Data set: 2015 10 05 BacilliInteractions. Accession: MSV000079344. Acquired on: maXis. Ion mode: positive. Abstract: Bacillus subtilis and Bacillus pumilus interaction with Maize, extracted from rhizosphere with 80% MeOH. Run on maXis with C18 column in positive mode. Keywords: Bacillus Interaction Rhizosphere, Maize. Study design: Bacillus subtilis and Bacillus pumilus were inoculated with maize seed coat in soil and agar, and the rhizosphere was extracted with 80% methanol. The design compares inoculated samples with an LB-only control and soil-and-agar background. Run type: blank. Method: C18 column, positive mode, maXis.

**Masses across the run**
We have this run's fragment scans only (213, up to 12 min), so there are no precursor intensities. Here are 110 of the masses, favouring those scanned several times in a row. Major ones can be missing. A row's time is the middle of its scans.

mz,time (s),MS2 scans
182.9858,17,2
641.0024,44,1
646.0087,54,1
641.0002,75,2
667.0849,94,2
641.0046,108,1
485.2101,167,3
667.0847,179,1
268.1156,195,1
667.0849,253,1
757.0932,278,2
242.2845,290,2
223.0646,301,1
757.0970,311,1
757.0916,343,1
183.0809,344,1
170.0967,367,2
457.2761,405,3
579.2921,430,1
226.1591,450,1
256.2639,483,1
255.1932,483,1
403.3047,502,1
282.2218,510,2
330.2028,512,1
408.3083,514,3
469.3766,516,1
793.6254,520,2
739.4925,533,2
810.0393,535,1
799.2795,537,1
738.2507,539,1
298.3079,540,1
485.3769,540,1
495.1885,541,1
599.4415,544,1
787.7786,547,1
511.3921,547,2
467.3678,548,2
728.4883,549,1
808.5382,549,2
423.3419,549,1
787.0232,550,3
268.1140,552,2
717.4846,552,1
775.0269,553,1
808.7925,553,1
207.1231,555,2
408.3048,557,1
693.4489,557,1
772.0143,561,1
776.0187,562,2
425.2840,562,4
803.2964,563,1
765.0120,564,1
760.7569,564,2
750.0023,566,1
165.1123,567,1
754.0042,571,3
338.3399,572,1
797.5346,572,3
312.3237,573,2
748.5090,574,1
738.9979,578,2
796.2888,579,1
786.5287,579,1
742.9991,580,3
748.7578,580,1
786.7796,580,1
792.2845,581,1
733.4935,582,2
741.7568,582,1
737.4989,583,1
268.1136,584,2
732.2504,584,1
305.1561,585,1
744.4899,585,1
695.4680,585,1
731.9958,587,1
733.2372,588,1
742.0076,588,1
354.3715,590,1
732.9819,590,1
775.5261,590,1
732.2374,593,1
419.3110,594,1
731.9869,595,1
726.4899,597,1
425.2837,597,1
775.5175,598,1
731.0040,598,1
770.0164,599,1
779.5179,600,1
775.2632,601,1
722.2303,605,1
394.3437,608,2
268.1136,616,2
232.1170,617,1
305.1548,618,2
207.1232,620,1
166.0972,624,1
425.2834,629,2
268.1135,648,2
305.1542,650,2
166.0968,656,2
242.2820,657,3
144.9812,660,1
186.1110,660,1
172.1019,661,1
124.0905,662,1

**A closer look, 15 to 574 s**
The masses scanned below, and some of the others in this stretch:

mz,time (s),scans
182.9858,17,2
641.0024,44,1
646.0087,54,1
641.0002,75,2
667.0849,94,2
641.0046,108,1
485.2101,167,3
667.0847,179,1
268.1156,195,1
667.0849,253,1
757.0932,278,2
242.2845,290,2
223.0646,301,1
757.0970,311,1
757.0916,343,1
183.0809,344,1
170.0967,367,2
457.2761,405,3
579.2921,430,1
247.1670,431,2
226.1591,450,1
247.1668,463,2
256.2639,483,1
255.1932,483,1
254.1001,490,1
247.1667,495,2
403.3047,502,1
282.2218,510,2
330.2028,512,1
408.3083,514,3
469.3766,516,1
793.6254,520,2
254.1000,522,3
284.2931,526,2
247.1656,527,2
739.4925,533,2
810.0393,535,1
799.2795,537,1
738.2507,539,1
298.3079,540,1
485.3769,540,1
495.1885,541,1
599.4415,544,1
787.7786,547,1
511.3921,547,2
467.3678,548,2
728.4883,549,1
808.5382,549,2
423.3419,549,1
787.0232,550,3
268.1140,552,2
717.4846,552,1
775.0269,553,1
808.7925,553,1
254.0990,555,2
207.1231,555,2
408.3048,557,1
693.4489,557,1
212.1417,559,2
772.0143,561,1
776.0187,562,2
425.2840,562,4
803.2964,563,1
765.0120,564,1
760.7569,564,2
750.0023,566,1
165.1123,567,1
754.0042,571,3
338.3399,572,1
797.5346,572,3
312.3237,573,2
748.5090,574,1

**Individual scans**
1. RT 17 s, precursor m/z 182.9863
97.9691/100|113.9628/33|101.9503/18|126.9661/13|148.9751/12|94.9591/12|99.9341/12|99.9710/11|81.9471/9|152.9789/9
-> Likely inorganic or metal-containing ion. A better scan would help confirm this.

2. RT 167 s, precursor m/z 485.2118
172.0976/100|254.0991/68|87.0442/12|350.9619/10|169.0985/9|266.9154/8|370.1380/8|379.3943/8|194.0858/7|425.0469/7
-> Tentative composition C20H34N2NaO10+. A better scan would help confirm this.

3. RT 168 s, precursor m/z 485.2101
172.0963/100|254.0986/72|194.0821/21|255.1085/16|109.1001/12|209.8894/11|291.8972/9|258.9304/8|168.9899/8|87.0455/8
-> Tentative composition C20H34N2NaO10+. A better scan would help confirm this.

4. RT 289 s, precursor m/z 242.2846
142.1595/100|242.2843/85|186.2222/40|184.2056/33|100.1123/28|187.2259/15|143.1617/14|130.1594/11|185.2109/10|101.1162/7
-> Precursor loses C4H8 to 186.2222. Tentatively Tetrabutylammonium, CCCC[N+](CCCC)(CCCC)CCCC (C16H36N, [M]+). Class: Organonitrogen compounds.
Chance of each structure for C16H36N [M]+:
- Tetrabutylammonium, CCCC[N+](CCCC)(CCCC)CCCC: 0.59
- something else: 0.41

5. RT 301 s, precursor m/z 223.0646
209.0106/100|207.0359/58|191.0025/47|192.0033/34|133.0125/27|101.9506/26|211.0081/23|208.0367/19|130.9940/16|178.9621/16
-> Unassigned.

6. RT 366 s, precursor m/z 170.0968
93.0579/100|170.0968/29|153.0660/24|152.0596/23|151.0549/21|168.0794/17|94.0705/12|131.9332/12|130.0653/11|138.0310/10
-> Ion formula C12H12N+; adduct and structure open. A better scan would help confirm this.

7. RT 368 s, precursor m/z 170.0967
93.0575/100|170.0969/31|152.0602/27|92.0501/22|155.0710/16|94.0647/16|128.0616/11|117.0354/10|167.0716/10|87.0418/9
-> Precursor loses C6H6 to 92.0501. Ion formula C12H12N+; adduct and structure open. Class: Benzene and substituted derivatives. A better scan would help confirm this.

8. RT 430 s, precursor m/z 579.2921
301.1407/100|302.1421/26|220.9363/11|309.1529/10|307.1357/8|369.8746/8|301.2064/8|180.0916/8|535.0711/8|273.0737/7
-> Tentative composition C32H44NaO8+.

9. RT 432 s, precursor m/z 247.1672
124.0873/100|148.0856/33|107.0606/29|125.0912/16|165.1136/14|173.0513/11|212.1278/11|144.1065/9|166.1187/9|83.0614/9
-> Tentative composition C12H19N6+. The call may need more than this one scan.

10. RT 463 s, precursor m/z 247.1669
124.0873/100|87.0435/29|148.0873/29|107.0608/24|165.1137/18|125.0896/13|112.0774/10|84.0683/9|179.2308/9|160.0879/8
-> Tentative composition C12H19N6+. The call may need more than this one scan.

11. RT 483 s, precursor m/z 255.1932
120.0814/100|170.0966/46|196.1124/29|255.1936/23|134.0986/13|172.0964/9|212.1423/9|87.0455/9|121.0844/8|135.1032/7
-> No confident match or formula.

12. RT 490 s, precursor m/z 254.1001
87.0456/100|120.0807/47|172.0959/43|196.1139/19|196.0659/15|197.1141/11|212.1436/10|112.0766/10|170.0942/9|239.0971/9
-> Tentative composition C10H17NNaO5+. Some main peaks are unassigned, so the spectrum may be mixed.

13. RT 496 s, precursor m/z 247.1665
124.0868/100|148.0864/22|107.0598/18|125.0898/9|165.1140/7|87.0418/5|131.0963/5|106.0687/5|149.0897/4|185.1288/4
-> Tentative composition C12H19N6+. The call may need more than this one scan.

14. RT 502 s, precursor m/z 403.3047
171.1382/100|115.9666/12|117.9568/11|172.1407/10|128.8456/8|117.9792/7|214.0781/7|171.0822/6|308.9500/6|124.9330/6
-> [M+H]+ of C22H42O6; a weak lead is Triethylene glycol bis(2-ethylhexanoate), CCCCC(CC)C(=O)OCCOCCOCCOC(=O)C(CC)CCCC or something close to it.
Chance of each structure for C22H42O6 [M+H]+:
- Triethylene glycol bis(2-ethylhexanoate), CCCCC(CC)C(=O)OCCOCCOCCOC(=O)C(CC)CCCC: 0.14
- 2-[2-[2-(2-ethylhexanoyloxy)ethoxy]ethoxy]ethyl octanoate, CCCCCCCC(=O)OCCOCCOCCOC(=O)C(CC)CCCC: 0.04
- something else: 0.82

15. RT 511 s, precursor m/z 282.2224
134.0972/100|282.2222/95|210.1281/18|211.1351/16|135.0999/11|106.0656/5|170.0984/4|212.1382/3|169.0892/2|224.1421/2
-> Tentatively N-phenyl-4-(2,4,4-trimethylpentan-2-yl)aniline, CC(C)(C)CC(C)(C)c1ccc(Nc2ccccc2)cc1 (C20H27N, [M+H]+). Class: Benzene and substituted derivatives.
Chance of each structure for C20H27N [M+H]+:
- N-phenyl-4-(2,4,4-trimethylpentan-2-yl)aniline, CC(C)(C)CC(C)(C)c1ccc(Nc2ccccc2)cc1: 0.58
- DBDPA, CC(C)(C)c1ccc(Nc2ccc(C(C)(C)C)cc2)cc1: 0.10
- 4-(2-methylheptan-2-yl)-N-phenylaniline, CCCCCC(C)(C)c1ccc(Nc2ccccc2)cc1: 0.06
- something else: 0.26

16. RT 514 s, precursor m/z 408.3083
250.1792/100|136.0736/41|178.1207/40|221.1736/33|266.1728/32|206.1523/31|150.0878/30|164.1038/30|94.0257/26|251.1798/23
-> Tentative composition C24H42NO4+. A better scan would help confirm this.

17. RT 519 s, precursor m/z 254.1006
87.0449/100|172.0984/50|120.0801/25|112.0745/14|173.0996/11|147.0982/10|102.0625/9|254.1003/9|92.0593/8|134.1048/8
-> Tentative composition C12H16NO5+. A better scan would help confirm this.

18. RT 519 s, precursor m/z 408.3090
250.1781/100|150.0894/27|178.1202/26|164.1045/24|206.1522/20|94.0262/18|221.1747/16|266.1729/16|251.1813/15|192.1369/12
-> Tentative composition C24H42NO4+. A better scan would help confirm this.

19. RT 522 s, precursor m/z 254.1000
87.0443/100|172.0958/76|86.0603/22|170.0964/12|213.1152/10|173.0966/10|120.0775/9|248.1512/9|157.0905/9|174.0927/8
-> Tentative composition C12H16NO5+. A better scan would help confirm this.

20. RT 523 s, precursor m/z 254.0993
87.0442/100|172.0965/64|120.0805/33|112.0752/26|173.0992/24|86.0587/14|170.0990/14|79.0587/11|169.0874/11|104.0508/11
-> By mass alone: 104.0508 C7H6N+, 87.0442 C4H7O2+.

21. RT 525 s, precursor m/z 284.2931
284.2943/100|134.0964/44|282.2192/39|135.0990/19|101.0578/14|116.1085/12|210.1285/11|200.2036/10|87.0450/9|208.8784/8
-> Tentative composition C18H38NO+. A better scan would help confirm this.

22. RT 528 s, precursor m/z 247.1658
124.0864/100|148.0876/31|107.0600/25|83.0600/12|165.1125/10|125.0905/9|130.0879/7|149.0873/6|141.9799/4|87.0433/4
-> Tentative composition C12H19N6+.

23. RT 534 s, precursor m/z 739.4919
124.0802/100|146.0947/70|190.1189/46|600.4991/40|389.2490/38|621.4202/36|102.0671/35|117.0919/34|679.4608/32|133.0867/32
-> By mass alone: 117.0919 C6H13O2+.

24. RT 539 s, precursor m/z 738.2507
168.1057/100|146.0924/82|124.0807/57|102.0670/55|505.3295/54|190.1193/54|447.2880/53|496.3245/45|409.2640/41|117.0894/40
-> Not annotated.

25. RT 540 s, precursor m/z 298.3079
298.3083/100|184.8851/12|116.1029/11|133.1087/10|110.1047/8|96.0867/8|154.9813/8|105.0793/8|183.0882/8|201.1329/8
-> Tentative composition C19H40NO+. A better scan would help confirm this.

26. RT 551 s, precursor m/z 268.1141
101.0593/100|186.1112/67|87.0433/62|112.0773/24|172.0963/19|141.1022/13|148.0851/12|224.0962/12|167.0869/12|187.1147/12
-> By mass alone: 87.0433 C4H7O2+.

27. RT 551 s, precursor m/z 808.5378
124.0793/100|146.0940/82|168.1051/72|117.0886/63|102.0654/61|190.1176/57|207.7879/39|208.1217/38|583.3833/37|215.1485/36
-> By mass alone: 102.0654 C3H8N3O+.

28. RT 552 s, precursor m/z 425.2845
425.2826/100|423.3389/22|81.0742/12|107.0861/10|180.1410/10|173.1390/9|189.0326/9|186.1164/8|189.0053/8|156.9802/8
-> By mass alone: 173.1390 C7H17N4O+, 107.0861 C8H11+.

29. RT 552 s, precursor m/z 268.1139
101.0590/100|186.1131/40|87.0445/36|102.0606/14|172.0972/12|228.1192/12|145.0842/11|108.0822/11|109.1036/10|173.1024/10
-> By mass alone: 173.1024 C6H13N4O2+, 108.0822 C7H10N+, 87.0445 C4H7O2+.

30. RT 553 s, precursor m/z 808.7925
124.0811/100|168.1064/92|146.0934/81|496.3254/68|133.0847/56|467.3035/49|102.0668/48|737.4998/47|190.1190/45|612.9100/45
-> Unknown.

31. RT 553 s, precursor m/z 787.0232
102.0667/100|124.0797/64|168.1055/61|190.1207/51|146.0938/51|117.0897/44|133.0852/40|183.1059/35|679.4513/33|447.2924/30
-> Unassigned.

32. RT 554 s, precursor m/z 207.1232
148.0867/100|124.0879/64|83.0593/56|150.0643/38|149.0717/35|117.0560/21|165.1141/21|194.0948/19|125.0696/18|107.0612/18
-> Precursor loses C2H2O to 165.1141. Tentative composition C10H15N4O+. The call may need more than this one scan.

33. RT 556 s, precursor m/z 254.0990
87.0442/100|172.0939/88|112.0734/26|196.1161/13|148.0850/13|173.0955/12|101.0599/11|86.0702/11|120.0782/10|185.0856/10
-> By mass alone: 87.0442 C4H7O2+, 86.0702 C3H8N3+.

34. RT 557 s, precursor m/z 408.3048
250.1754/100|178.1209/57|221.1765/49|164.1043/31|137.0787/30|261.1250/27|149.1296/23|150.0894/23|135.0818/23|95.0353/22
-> By mass alone: 135.0818 C9H11O+.

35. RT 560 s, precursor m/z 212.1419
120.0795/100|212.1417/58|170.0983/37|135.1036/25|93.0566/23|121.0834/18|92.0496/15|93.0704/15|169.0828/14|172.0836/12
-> By mass alone: 93.0704 C7H9+, 92.0496 C6H6N+.

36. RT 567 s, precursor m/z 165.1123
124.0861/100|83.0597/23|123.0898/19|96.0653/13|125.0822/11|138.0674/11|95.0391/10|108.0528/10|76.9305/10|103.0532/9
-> Tentative composition C8H13N4+. A better scan would help confirm this.

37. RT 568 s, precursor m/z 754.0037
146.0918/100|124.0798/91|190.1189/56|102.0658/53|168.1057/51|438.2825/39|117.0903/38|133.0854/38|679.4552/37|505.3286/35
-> By mass alone: 146.0918 C5H12N3O2+.

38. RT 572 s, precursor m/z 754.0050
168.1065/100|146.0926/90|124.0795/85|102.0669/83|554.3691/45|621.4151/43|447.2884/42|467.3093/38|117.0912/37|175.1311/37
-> Unknown.

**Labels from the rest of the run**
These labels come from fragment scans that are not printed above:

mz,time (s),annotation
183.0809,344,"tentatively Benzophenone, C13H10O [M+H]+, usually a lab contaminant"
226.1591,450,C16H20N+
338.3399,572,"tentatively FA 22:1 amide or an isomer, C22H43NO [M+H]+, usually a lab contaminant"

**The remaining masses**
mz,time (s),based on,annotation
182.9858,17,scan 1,probably an inorganic or metal-containing ion
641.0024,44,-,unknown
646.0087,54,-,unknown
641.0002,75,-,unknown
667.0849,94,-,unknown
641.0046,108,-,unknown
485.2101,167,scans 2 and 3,tentatively C20H34N2NaO10+
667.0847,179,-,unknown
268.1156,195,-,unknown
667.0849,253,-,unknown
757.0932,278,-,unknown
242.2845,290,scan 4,"tentatively Tetrabutylammonium, C16H36N [M]+, usually a lab contaminant"
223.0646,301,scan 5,unknown
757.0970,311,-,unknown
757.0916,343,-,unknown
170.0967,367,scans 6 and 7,probably C12H12N+
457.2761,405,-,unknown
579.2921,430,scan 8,tentatively C32H44NaO8+
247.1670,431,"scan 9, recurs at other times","tentatively C12H19N6+ (perhaps background, or a peak's tail)"
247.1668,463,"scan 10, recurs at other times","tentatively C12H19N6+ (perhaps background, or a peak's tail)"
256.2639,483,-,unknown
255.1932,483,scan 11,unknown
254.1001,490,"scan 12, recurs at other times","tentatively C10H17NNaO5+ (the spectrum may be mixed) (perhaps background, or a peak's tail)"
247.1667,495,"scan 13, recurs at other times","tentatively C12H19N6+ (perhaps background, or a peak's tail)"
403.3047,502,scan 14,"tentatively Triethylene glycol bis(2-ethylhexanoate) or an isomer, C22H42O6 [M+H]+, usually a lab contaminant"
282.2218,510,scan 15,"tentatively N-phenyl-4-(2,4,4-trimethylpentan-2-yl)aniline, C20H27N [M+H]+, usually a lab contaminant"
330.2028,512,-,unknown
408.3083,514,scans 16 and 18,tentatively C24H42NO4+
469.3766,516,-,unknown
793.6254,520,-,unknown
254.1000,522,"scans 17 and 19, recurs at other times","tentatively C12H16NO5+ (perhaps background, or a peak's tail)"
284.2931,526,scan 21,tentatively C18H38NO+
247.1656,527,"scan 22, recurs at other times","tentatively C12H19N6+ (perhaps background, or a peak's tail)"
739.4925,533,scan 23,unknown
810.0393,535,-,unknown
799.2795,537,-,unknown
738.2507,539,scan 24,unknown
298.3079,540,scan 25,tentatively C19H40NO+
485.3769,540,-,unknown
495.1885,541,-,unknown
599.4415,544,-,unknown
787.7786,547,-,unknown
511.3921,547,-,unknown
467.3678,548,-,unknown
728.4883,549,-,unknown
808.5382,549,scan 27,unknown
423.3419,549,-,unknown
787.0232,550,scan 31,unknown
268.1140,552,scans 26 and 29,unknown
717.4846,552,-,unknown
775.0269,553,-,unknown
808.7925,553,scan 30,unknown
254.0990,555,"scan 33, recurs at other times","unknown (perhaps background, or a peak's tail)"
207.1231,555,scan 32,tentatively C10H15N4O+
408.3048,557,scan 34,unknown
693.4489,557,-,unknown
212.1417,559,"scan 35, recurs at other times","unknown (perhaps background, or a peak's tail)"
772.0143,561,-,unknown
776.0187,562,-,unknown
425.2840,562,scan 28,unknown
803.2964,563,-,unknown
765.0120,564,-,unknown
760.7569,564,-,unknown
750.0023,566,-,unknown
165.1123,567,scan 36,tentatively C8H13N4+
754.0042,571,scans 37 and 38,unknown
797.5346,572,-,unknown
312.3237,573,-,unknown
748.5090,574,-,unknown